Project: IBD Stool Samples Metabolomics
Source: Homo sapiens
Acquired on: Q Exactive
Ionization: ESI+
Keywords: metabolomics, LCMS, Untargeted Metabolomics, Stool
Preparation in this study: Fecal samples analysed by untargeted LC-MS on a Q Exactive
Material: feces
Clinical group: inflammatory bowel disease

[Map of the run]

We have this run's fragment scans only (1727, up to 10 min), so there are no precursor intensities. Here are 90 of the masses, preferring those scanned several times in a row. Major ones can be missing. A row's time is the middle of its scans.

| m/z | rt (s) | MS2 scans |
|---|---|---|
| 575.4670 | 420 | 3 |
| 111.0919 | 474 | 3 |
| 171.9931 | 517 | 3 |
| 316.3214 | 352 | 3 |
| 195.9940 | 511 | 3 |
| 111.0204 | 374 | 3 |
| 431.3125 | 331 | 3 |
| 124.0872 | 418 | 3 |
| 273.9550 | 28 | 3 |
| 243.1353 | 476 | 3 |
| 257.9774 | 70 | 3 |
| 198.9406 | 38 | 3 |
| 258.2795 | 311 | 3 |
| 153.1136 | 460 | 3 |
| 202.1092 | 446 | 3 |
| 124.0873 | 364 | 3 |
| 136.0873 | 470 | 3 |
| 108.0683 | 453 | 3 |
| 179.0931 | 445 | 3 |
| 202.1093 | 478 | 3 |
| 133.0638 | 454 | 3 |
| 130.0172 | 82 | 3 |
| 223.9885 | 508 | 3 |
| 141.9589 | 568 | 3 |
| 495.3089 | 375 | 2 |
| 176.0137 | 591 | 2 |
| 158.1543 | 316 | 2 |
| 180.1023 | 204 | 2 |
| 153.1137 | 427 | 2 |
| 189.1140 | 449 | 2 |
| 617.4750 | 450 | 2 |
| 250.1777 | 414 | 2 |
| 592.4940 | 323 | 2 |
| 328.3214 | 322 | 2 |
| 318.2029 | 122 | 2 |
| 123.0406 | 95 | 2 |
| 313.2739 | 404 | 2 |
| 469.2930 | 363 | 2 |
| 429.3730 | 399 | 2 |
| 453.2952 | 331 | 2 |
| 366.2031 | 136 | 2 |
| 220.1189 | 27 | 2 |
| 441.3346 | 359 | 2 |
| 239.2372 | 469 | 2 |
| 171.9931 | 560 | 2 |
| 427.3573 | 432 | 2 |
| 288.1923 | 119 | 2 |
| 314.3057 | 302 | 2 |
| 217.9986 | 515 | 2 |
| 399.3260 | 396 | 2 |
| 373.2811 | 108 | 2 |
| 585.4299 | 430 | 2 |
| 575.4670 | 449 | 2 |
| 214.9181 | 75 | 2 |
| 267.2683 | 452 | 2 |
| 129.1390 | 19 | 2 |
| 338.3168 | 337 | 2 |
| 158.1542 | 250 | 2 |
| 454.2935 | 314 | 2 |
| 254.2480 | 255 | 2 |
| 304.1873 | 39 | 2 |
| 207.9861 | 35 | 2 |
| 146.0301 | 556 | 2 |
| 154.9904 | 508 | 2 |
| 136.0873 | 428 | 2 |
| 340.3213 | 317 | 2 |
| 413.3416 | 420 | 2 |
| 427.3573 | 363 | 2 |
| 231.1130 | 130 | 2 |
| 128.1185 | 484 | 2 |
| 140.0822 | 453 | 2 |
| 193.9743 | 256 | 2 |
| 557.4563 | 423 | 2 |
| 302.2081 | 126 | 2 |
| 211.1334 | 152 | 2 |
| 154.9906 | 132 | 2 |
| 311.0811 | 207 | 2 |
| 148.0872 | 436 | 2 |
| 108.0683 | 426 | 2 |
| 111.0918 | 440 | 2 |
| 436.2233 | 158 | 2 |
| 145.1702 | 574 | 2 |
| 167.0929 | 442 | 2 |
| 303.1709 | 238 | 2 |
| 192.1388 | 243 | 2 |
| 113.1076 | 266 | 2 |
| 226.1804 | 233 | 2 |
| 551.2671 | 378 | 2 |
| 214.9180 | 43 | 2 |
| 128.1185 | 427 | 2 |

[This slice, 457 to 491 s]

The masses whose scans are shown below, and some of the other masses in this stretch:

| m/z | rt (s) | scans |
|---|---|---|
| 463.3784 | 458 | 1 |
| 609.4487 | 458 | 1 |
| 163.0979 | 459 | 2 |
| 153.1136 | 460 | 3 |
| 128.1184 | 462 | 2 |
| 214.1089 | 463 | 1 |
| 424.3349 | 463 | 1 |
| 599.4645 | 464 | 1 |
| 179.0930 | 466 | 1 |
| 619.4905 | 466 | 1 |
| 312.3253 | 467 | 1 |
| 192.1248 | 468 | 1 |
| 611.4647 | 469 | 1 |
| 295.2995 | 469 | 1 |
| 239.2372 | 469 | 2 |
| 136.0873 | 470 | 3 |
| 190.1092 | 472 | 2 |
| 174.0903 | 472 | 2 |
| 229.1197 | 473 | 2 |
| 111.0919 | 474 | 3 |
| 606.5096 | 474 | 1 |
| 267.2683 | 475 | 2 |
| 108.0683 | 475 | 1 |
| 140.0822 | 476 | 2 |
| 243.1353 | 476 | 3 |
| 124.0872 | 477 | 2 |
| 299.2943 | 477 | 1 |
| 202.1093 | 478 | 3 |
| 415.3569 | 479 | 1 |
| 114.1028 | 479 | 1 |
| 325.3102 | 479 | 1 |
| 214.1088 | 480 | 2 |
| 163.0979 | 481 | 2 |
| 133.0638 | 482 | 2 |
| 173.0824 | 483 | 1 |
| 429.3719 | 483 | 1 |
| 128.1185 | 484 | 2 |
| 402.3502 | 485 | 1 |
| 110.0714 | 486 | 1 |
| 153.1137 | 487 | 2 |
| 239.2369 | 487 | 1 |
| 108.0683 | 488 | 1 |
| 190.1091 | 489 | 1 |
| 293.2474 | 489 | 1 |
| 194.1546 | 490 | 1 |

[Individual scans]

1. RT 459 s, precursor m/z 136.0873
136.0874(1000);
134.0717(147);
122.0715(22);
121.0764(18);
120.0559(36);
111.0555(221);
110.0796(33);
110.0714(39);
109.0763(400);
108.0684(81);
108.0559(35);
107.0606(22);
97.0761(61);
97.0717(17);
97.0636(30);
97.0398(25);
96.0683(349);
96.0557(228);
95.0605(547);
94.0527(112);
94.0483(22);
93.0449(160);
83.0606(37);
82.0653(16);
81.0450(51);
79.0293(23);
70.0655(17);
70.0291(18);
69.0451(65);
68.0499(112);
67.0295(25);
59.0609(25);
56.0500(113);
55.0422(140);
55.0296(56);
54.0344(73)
The ion is C7H10N3+. (p = 0.94).
Peaks: 54.0344: C3H4N+ (loss of C4H6N2); 55.0296: C2H3N2+ (loss of C5H7N); 56.0500: C3H6N+ (loss of C4H4N2); 59.0609: C2H7N2+ (loss of C5H3N); 67.0295: C3H3N2+ (loss of C4H7N); 68.0499: C4H6N+ (loss of C3H4N2); 69.0451: C3H5N2+ (loss of C4H5N); 79.0293: C4H3N2+ (loss of C3H7N); 81.0450: C4H5N2+ (loss of C3H5N); 83.0606: C4H7N2+ (loss of C3H3N); 93.0449: C5H5N2+ (loss of C2H5N); 94.0527: C5H6N2+•; 95.0605: C5H7N2+ (loss of C2H3N); 96.0557: C4H6N3+ (loss of C3H4); 97.0761: C5H9N2+ (loss of C2HN); 107.0606: C6H7N2+ (loss of CH3N); 108.0559: C5H6N3+ (loss of C2H4); 108.0684: C6H8N2+•; 109.0763: C6H9N2+ (loss of HCN); 110.0714: C5H8N3+ (loss of C2H2); 120.0559: C6H6N3+ (loss of CH4); 122.0715: C6H8N3+ (loss of CH2); 136.0874: precursor

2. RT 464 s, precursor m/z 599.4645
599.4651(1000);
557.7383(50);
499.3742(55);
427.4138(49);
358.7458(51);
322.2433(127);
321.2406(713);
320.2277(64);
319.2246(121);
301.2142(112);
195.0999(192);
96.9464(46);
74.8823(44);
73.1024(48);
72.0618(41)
C36H64NaO5+; most likely C36H64O5 as [M+Na]+. No structure assigned. (p = 0.82).
Peaks: 195.0999: C9H16NaO3+; 301.2142: C18H30NaO2+; 319.2246: C18H32NaO3+; 321.2406: C18H34NaO3+; 599.4651: precursor

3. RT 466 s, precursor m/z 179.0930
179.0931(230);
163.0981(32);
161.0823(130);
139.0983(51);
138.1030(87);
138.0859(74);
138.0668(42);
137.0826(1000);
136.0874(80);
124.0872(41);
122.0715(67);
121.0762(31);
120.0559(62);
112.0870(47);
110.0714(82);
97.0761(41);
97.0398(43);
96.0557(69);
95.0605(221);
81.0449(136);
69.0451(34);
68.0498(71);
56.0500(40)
The ion is C8H11N4O+. (p = 0.96).
Peaks: 56.0500: C3H6N+; 68.0498: C4H6N+; 81.0449: C4H5N2+ (loss of C4H6N2O); 95.0605: C5H7N2+ (loss of C3H4N2O); 96.0557: C4H6N3+ (loss of C4H5NO); 97.0398: C4H5N2O+ (loss of C4H6N2); 97.0761: C5H9N2+ (loss of C3H2N2O); 110.0714: C5H8N3+ (loss of C3H3NO); 112.0870: C5H10N3+ (loss of C3HNO); 120.0559: C6H6N3+ (loss of C2H5NO); 122.0715: C6H8N3+ (loss of C2H3NO); 124.0872: C6H10N3+ (loss of C2HNO); 136.0874: C7H10N3+ (loss of HNCO); 137.0826: C6H9N4+ (loss of C2H2O); 138.0668: C6H8N3O+ (loss of C2H3N); 161.0823: C8H9N4+ (loss of H2O); 179.0931: precursor

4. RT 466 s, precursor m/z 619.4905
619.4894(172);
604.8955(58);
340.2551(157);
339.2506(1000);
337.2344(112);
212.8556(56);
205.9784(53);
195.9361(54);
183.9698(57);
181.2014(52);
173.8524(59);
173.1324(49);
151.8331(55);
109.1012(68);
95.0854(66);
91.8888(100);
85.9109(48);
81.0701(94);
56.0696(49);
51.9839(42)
Fragments with one fitting formula: 109.1012 C8H13+, 95.0854 C7H11+, 81.0701 C6H9+. Ranked ion formulas (unconfirmed): C33H67N2O8+ 0.11.

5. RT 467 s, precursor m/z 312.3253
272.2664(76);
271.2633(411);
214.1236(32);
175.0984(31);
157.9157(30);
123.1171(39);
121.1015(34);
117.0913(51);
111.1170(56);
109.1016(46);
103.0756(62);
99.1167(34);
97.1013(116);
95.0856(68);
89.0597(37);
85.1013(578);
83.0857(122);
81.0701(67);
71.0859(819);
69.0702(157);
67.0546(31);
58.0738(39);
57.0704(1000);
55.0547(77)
The ion is C20H42NO+. (p = 1.00).
Peaks: 55.0547: C4H7+; 57.0704: C4H9+; 69.0702: C5H9+; 71.0859: C5H11+; 81.0701: C6H9+; 83.0857: C6H11+; 85.1013: C6H13+; 95.0856: C7H11+; 97.1013: C7H13+; 109.1016: C8H13+; 111.1170: C8H15+

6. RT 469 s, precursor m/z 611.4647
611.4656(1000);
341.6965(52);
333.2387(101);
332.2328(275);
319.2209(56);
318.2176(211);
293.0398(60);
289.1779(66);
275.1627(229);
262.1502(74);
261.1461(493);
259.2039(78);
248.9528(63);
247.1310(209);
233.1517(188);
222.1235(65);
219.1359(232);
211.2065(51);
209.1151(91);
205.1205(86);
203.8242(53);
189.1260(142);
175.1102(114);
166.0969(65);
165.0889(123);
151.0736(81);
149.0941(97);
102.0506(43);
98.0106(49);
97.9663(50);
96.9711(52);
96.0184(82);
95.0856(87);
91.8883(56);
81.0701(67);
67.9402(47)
Fragments with one fitting formula: 95.0856 C7H11+, 81.0701 C6H9+. Ranked ion formulas (unconfirmed): C37H64NaO5+ 0.12.

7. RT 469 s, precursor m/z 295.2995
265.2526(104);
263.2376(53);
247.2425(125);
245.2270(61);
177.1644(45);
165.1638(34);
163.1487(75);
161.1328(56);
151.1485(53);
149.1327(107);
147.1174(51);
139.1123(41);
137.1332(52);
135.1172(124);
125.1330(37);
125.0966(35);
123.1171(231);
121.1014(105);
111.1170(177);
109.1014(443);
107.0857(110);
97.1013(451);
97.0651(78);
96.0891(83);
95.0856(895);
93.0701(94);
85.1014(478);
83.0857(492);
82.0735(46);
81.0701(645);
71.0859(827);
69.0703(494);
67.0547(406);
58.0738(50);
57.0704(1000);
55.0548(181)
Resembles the [M+H-H2O]+ spectrum of stearic acid (CCCCCCCCCCCCCCCCCC(=O)O, m/z 267.2682); the precursor differs by +C2H4. 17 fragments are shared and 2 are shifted. That gives C20H39O+. Suggests C2H4 more (chain two carbons longer, or two methyls). The link is tentative.
Peaks: 55.0548: C4H7+; 57.0704: C4H9+; 67.0547: C5H7+; 69.0703: C5H9+; 71.0859: C5H11+; 81.0701: C6H9+; 83.0857: C6H11+; 85.1014: C6H13+; 93.0701: C7H9+; 95.0856: C7H11+; 97.1013: C7H13+; 107.0857: C8H11+; 109.1014: C8H13+; 111.1170: C8H15+; 121.1014: C9H13+; 123.1171: C9H15+; 125.1330: C9H17+; 137.1332: C10H17+; 151.1485: C11H19+; 165.1638: C12H21+

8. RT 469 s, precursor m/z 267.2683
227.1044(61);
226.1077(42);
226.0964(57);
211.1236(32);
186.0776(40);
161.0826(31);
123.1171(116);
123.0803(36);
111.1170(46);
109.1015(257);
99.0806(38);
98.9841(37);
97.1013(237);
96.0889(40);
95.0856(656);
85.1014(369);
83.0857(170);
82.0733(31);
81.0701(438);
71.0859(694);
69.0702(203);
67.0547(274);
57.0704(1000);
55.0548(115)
The ion is C18H35O+. (p = 1.00).
Possible structures for C18H34O [M+H]+ (probability): 5% octadec-1-yn-3-ol, C#CC(O)CCCCCCCCCCCCCCC; 5% octadec-1-en-5-one, C=CCCC(=O)CCCCCCCCCCCCC; 4% octadec-17-en-6-one, C=CCCCCCCCCCCC(=O)CCCCC; 86% other
Peaks: 55.0548: C4H7+; 57.0704: C4H9+; 67.0547: C5H7+; 69.0702: C5H9+; 71.0859: C5H11+; 81.0701: C6H9+; 83.0857: C6H11+; 85.1014: C6H13+; 95.0856: C7H11+; 97.1013: C7H13+; 109.1015: C8H13+; 111.1170: C8H15+; 123.1171: C9H15+

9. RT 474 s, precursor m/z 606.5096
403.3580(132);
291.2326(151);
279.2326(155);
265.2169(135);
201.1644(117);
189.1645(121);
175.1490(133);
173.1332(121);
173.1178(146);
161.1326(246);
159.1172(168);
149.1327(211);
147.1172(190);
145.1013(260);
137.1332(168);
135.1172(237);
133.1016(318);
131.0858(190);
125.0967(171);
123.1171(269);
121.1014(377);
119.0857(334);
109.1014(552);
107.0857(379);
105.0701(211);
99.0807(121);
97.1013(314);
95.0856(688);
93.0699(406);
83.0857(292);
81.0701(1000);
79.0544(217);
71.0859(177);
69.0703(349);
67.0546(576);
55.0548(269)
Best ion formula, uncertain: C37H68NO5+. (p = 0.71).
Peaks: 55.0548: C4H7+; 67.0546: C5H7+; 69.0703: C5H9+; 71.0859: C5H11+; 79.0544: C6H7+; 81.0701: C6H9+; 83.0857: C6H11+; 93.0699: C7H9+; 95.0856: C7H11+; 97.1013: C7H13+; 99.0807: C6H11O+; 105.0701: C8H9+; 107.0857: C8H11+; 109.1014: C8H13+; 119.0857: C9H11+; 121.1014: C9H13+; 123.1171: C9H15+; 125.0967: C8H13O+; 131.0858: C10H11+; 133.1016: C10H13+; 135.1172: C10H15+; 137.1332: C10H17+; 145.1013: C11H13+; 147.1172: C11H15+; 149.1327: C11H17+; 159.1172: C12H15+; 161.1326: C12H17+; 173.1178: C9H17O3+; 173.1332: C13H17+; 175.1490: C13H19+; 189.1645: C14H21+; 201.1644: C15H21+; 265.2169: C17H29O2+; 279.2326: C18H31O2+; 291.2326: C19H31O2+; 403.3580: C27H47O2+

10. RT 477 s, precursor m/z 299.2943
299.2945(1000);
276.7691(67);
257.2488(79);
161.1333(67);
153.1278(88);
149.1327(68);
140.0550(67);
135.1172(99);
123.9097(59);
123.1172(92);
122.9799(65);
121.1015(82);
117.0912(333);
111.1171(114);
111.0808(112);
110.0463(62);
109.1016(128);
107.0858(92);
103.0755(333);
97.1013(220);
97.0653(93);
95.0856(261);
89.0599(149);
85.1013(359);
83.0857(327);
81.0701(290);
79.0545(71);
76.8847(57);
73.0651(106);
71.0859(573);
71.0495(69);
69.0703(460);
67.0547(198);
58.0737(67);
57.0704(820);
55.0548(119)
C19H39O2+; most likely C19H38O2 as [M+H]+. No structure assigned. (p = 0.96).
Peaks: 55.0548: C4H7+; 57.0704: C4H9+; 67.0547: C5H7+; 69.0703: C5H9+; 71.0495: C4H7O+; 71.0859: C5H11+; 73.0651: C4H9O+; 79.0545: C6H7+; 81.0701: C6H9+; 83.0857: C6H11+; 85.1013: C6H13+; 95.0856: C7H11+; 97.0653: C6H9O+; 97.1013: C7H13+; 103.0755: C5H11O2+; 107.0858: C8H11+; 109.1016: C8H13+; 111.0808: C7H11O+; 111.1171: C8H15+; 117.0912: C6H13O2+; 121.1015: C9H13+; 123.1172: C9H15+; 135.1172: C10H15+; 149.1327: C11H17+; 153.1278: C10H17O+; 257.2488: C16H33O2+ (loss of C3H6); 299.2945: precursor

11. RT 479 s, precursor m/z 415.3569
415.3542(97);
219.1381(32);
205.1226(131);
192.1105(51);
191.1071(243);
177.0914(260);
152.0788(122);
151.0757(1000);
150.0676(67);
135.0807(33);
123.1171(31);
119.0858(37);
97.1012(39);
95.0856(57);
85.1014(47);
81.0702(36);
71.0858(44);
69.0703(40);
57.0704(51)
Best ion formula, uncertain: C28H47O2+. (p = 0.58).
Possible structures for C28H46O2 [M+H]+ (probability): 8% dehydro-gamma-tocopherol, Cc1c(O)cc2c(c1C)OC(C)(CCCC(C)CCCC(C)CCCC(C)C)C=C2; 6% CC(=CCCC(C)CCCC1(C)CCc2c(C)c(O)cc(C)c2O1)CCCC(C)C; 86% other
Peaks: 57.0704: C4H9+; 71.0858: C5H11+; 85.1014: C6H13+; 95.0856: C7H11+; 151.0757: C9H11O2+; 177.0914: C11H13O2+; 191.1071: C12H15O2+; 205.1226: C13H17O2+; 415.3542: precursor

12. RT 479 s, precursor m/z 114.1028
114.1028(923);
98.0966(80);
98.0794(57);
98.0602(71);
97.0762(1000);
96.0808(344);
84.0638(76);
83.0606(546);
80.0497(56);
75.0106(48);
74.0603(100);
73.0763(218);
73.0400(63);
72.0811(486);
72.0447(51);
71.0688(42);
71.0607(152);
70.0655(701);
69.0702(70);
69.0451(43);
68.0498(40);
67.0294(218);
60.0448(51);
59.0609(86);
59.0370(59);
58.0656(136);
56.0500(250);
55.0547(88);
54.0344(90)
The ion is C5H12N3+. (p = 1.00).
Peaks: 54.0344: C3H4N+ (loss of C2H8N2); 55.0547: C4H7+ (loss of CH5N3); 56.0500: C3H6N+ (loss of C2H6N2); 58.0656: C3H8N+ (loss of C2H4N2); 59.0609: C2H7N2+ (loss of C3H5N); 69.0451: C3H5N2+ (loss of C2H7N); 70.0655: C4H8N+ (loss of CH4N2); 71.0607: C3H7N2+ (loss of C2H5N); 72.0811: C4H10N+ (loss of CH2N2); 73.0763: C3H9N2+ (loss of C2H3N); 83.0606: C4H7N2+ (loss of CH5N); 97.0762: C5H9N2+ (loss of NH3); 114.1028: precursor

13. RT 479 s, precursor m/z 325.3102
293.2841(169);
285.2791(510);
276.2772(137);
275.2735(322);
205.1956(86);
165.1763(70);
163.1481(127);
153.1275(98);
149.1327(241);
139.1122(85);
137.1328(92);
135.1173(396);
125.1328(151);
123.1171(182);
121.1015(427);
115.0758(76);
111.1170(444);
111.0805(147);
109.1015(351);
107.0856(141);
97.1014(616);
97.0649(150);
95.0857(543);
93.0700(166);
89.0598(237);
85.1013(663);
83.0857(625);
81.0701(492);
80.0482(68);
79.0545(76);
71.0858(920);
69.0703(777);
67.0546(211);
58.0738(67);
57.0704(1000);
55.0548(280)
Likely the lipid FA 21:1 (C21H40O2, [M+H]+). (p = 0.79).
Peaks: 55.0548: C4H7+; 57.0704: C4H9+; 67.0546: C5H7+; 69.0703: C5H9+; 71.0858: C5H11+; 79.0545: C6H7+; 81.0701: C6H9+; 83.0857: C6H11+; 85.1013: C6H13+; 93.0700: C7H9+; 95.0857: C7H11+; 97.0649: C6H9O+; 97.1014: C7H13+; 107.0856: C8H11+; 109.1015: C8H13+; 111.0805: C7H11O+; 111.1170: C8H15+; 115.0758: C6H11O2+; 121.1015: C9H13+; 123.1171: C9H15+; 125.1328: C9H17+; 135.1173: C10H15+; 137.1328: C10H17+; 139.1122: C9H15O+; 149.1327: C11H17+; 153.1275: C10H17O+; 163.1481: C12H19+; 275.2735: C20H35+; 285.2791: C18H37O2+ (loss of C3H4); 293.2841: C20H37O+ (loss of CH4O)

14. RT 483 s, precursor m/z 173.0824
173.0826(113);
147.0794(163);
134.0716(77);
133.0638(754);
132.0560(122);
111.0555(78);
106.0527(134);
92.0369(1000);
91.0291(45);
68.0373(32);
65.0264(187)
The ion is C9H9N4+. May be an in-source fragment. (p = 0.91).
Peaks: 65.0264: C4H3N+•; 91.0291: C5H3N2+ (loss of C4H6N2); 92.0369: C5H4N2+•; 106.0527: C6H6N2+•; 132.0560: C7H6N3+ (loss of C2H3N); 133.0638: C7H7N3+•; 134.0716: C7H8N3+ (loss of C2HN); 147.0794: C8H9N3+•; 173.0826: precursor

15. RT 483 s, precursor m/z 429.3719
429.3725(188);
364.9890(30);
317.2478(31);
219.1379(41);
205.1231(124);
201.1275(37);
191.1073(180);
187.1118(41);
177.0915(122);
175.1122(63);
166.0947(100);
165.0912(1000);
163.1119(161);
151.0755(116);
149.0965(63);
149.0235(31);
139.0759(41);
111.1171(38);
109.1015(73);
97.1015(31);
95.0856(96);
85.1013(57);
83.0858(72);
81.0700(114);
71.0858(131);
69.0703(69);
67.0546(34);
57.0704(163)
The ion is C29H49O2+. (p = 0.99).
Possible structures (probability): 12% Cc1c(C)c2c(c(C)c1O)C=CC(C)(CCCC(C)CCCC(C)CCCC(C)C)O2 as [M+H]+; 9% Tocopherylquinone, CC1=C(C)C(=O)C(CCC(C)(O)CCCC(C)CCCC(C)CCCC(C)C)=C(C)C1=O as [M+H-H2O]+; 4% Cc1c(C)c2c(c(C)c1O)CCC(C)(CCCC(C)CCCC(C)CCCC(C)(C)O)O2 as [M+H-H2O]+; 3% 13-hydroxy-alpha-tocopherol, Cc1c(C)c2c(c(C)c1O)CCC(C)(CCCC(C)CCCC(C)CCCC(C)CO)O2 as [M+H-H2O]+; 72% other
Peaks: 57.0704: C4H9+; 69.0703: C5H9+; 71.0858: C5H11+; 81.0700: C6H9+; 83.0858: C6H11+; 85.1013: C6H13+; 95.0856: C7H11+; 109.1015: C8H13+; 139.0759: C8H11O2+; 149.0965: C10H13O+; 151.0755: C9H11O2+; 163.1119: C11H15O+; 165.0912: C10H13O2+; 175.1122: C12H15O+; 177.0915: C11H13O2+; 187.1118: C13H15O+; 191.1073: C12H15O2+; 205.1231: C13H17O2+; 219.1379: C14H19O2+; 429.3725: precursor

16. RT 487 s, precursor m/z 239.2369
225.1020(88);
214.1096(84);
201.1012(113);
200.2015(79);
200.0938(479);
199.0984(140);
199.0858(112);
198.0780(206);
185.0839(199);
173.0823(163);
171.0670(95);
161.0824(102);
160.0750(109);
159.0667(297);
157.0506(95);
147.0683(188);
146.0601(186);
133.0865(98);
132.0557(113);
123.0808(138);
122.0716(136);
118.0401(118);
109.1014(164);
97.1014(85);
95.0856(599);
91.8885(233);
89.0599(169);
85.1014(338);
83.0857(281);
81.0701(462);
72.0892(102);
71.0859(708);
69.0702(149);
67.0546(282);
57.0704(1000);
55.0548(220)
The ion is C16H31O+. (p = 1.00).
Peaks: 55.0548: C4H7+; 57.0704: C4H9+; 67.0546: C5H7+; 69.0702: C5H9+; 71.0859: C5H11+; 81.0701: C6H9+; 83.0857: C6H11+; 85.1014: C6H13+; 95.0856: C7H11+; 97.1014: C7H13+; 109.1014: C8H13+

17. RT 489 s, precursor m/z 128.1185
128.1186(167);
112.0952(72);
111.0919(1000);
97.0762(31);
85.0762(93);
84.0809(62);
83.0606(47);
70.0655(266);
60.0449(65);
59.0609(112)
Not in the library, but it fragments like 1-Methylhistamine (Cn1cnc(CCN)c1) offset by +2.0157 = +H2. (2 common, 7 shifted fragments) That gives C6H13N3 ([M+H]+). The link is tentative.
Peaks: 70.0655: C4H8N+ (loss of C2H6N2); 83.0606: C4H7N2+ (loss of C2H7N); 84.0809: C5H10N+ (loss of CH4N2); 97.0762: C5H9N2+ (loss of CH5N); 111.0919: C6H11N2+ (loss of NH3); 128.1186: precursor

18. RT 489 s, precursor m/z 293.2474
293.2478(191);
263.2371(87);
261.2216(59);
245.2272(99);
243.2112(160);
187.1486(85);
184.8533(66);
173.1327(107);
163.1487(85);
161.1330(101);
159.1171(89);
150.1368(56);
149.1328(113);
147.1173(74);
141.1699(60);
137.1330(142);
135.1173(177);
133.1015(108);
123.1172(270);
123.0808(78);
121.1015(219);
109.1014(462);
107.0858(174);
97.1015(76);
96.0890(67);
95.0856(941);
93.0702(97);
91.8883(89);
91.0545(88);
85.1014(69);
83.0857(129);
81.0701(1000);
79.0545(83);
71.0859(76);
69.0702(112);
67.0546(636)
A weak lead: FA 18:3 methyl ester, C19H32O2, [M+H]+. (p = 0.82).
Peaks: 67.0546: C5H7+; 69.0702: C5H9+; 71.0859: C5H11+; 79.0545: C6H7+; 81.0701: C6H9+; 83.0857: C6H11+; 85.1014: C6H13+; 91.0545: C7H7+; 93.0702: C7H9+; 95.0856: C7H11+; 97.1015: C7H13+; 107.0858: C8H11+; 109.1014: C8H13+; 121.1015: C9H13+; 123.0808: C8H11O+; 123.1172: C9H15+; 133.1015: C10H13+; 135.1173: C10H15+; 137.1330: C10H17+; 147.1173: C11H15+; 149.1328: C11H17+; 159.1171: C12H15+; 161.1330: C12H17+; 163.1487: C12H19+; 243.2112: C18H27+; 245.2272: C18H29+ (loss of CH4O2); 261.2216: C18H29O+ (loss of CH4O); 263.2371: C18H31O+ (loss of CH2O); 293.2478: precursor

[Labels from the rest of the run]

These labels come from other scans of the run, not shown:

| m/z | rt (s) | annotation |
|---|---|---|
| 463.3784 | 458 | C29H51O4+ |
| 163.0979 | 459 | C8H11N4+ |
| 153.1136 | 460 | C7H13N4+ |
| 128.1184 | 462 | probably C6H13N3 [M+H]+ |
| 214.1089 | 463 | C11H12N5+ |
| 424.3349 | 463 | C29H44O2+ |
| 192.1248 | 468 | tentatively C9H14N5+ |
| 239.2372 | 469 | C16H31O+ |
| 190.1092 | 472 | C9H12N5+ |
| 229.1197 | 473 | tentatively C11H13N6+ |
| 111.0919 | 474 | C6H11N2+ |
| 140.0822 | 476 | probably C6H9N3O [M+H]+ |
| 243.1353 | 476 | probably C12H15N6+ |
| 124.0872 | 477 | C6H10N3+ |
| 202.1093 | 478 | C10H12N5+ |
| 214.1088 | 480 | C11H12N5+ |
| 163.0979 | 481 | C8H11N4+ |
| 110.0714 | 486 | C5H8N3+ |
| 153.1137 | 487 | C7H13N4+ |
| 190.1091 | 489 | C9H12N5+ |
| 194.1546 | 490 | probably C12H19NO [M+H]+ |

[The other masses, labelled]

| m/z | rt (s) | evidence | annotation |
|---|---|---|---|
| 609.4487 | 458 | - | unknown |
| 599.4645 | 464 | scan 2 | probably C36H64O5 [M+Na]+ |
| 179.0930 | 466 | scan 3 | C8H11N4O+ |
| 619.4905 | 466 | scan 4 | unknown |
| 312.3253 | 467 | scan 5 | C20H42NO+ |
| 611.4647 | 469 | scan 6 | unknown |
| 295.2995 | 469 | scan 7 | C20H39O+ |
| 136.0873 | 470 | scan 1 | C7H10N3+ |
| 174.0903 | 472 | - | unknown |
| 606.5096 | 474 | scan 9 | tentatively C37H68NO5+ |
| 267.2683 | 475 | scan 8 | C18H35O+ |
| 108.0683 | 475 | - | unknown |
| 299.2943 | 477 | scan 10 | probably C19H38O2 [M+H]+ |
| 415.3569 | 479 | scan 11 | tentatively C28H47O2+ |
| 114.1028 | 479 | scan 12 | C5H12N3+ |
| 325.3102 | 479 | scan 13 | likely FA 21:1, C21H40O2 [M+H]+ |
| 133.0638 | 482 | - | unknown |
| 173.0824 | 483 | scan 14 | probably C9H9N4+ |
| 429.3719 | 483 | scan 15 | C29H49O2+ |
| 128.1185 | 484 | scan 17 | probably C6H13N3 [M+H]+ |
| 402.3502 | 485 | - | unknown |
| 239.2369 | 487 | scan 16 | C16H31O+ |
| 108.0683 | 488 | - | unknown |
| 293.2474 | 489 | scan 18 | tentatively FA 18:3 methyl ester, C19H32O2 [M+H]+ |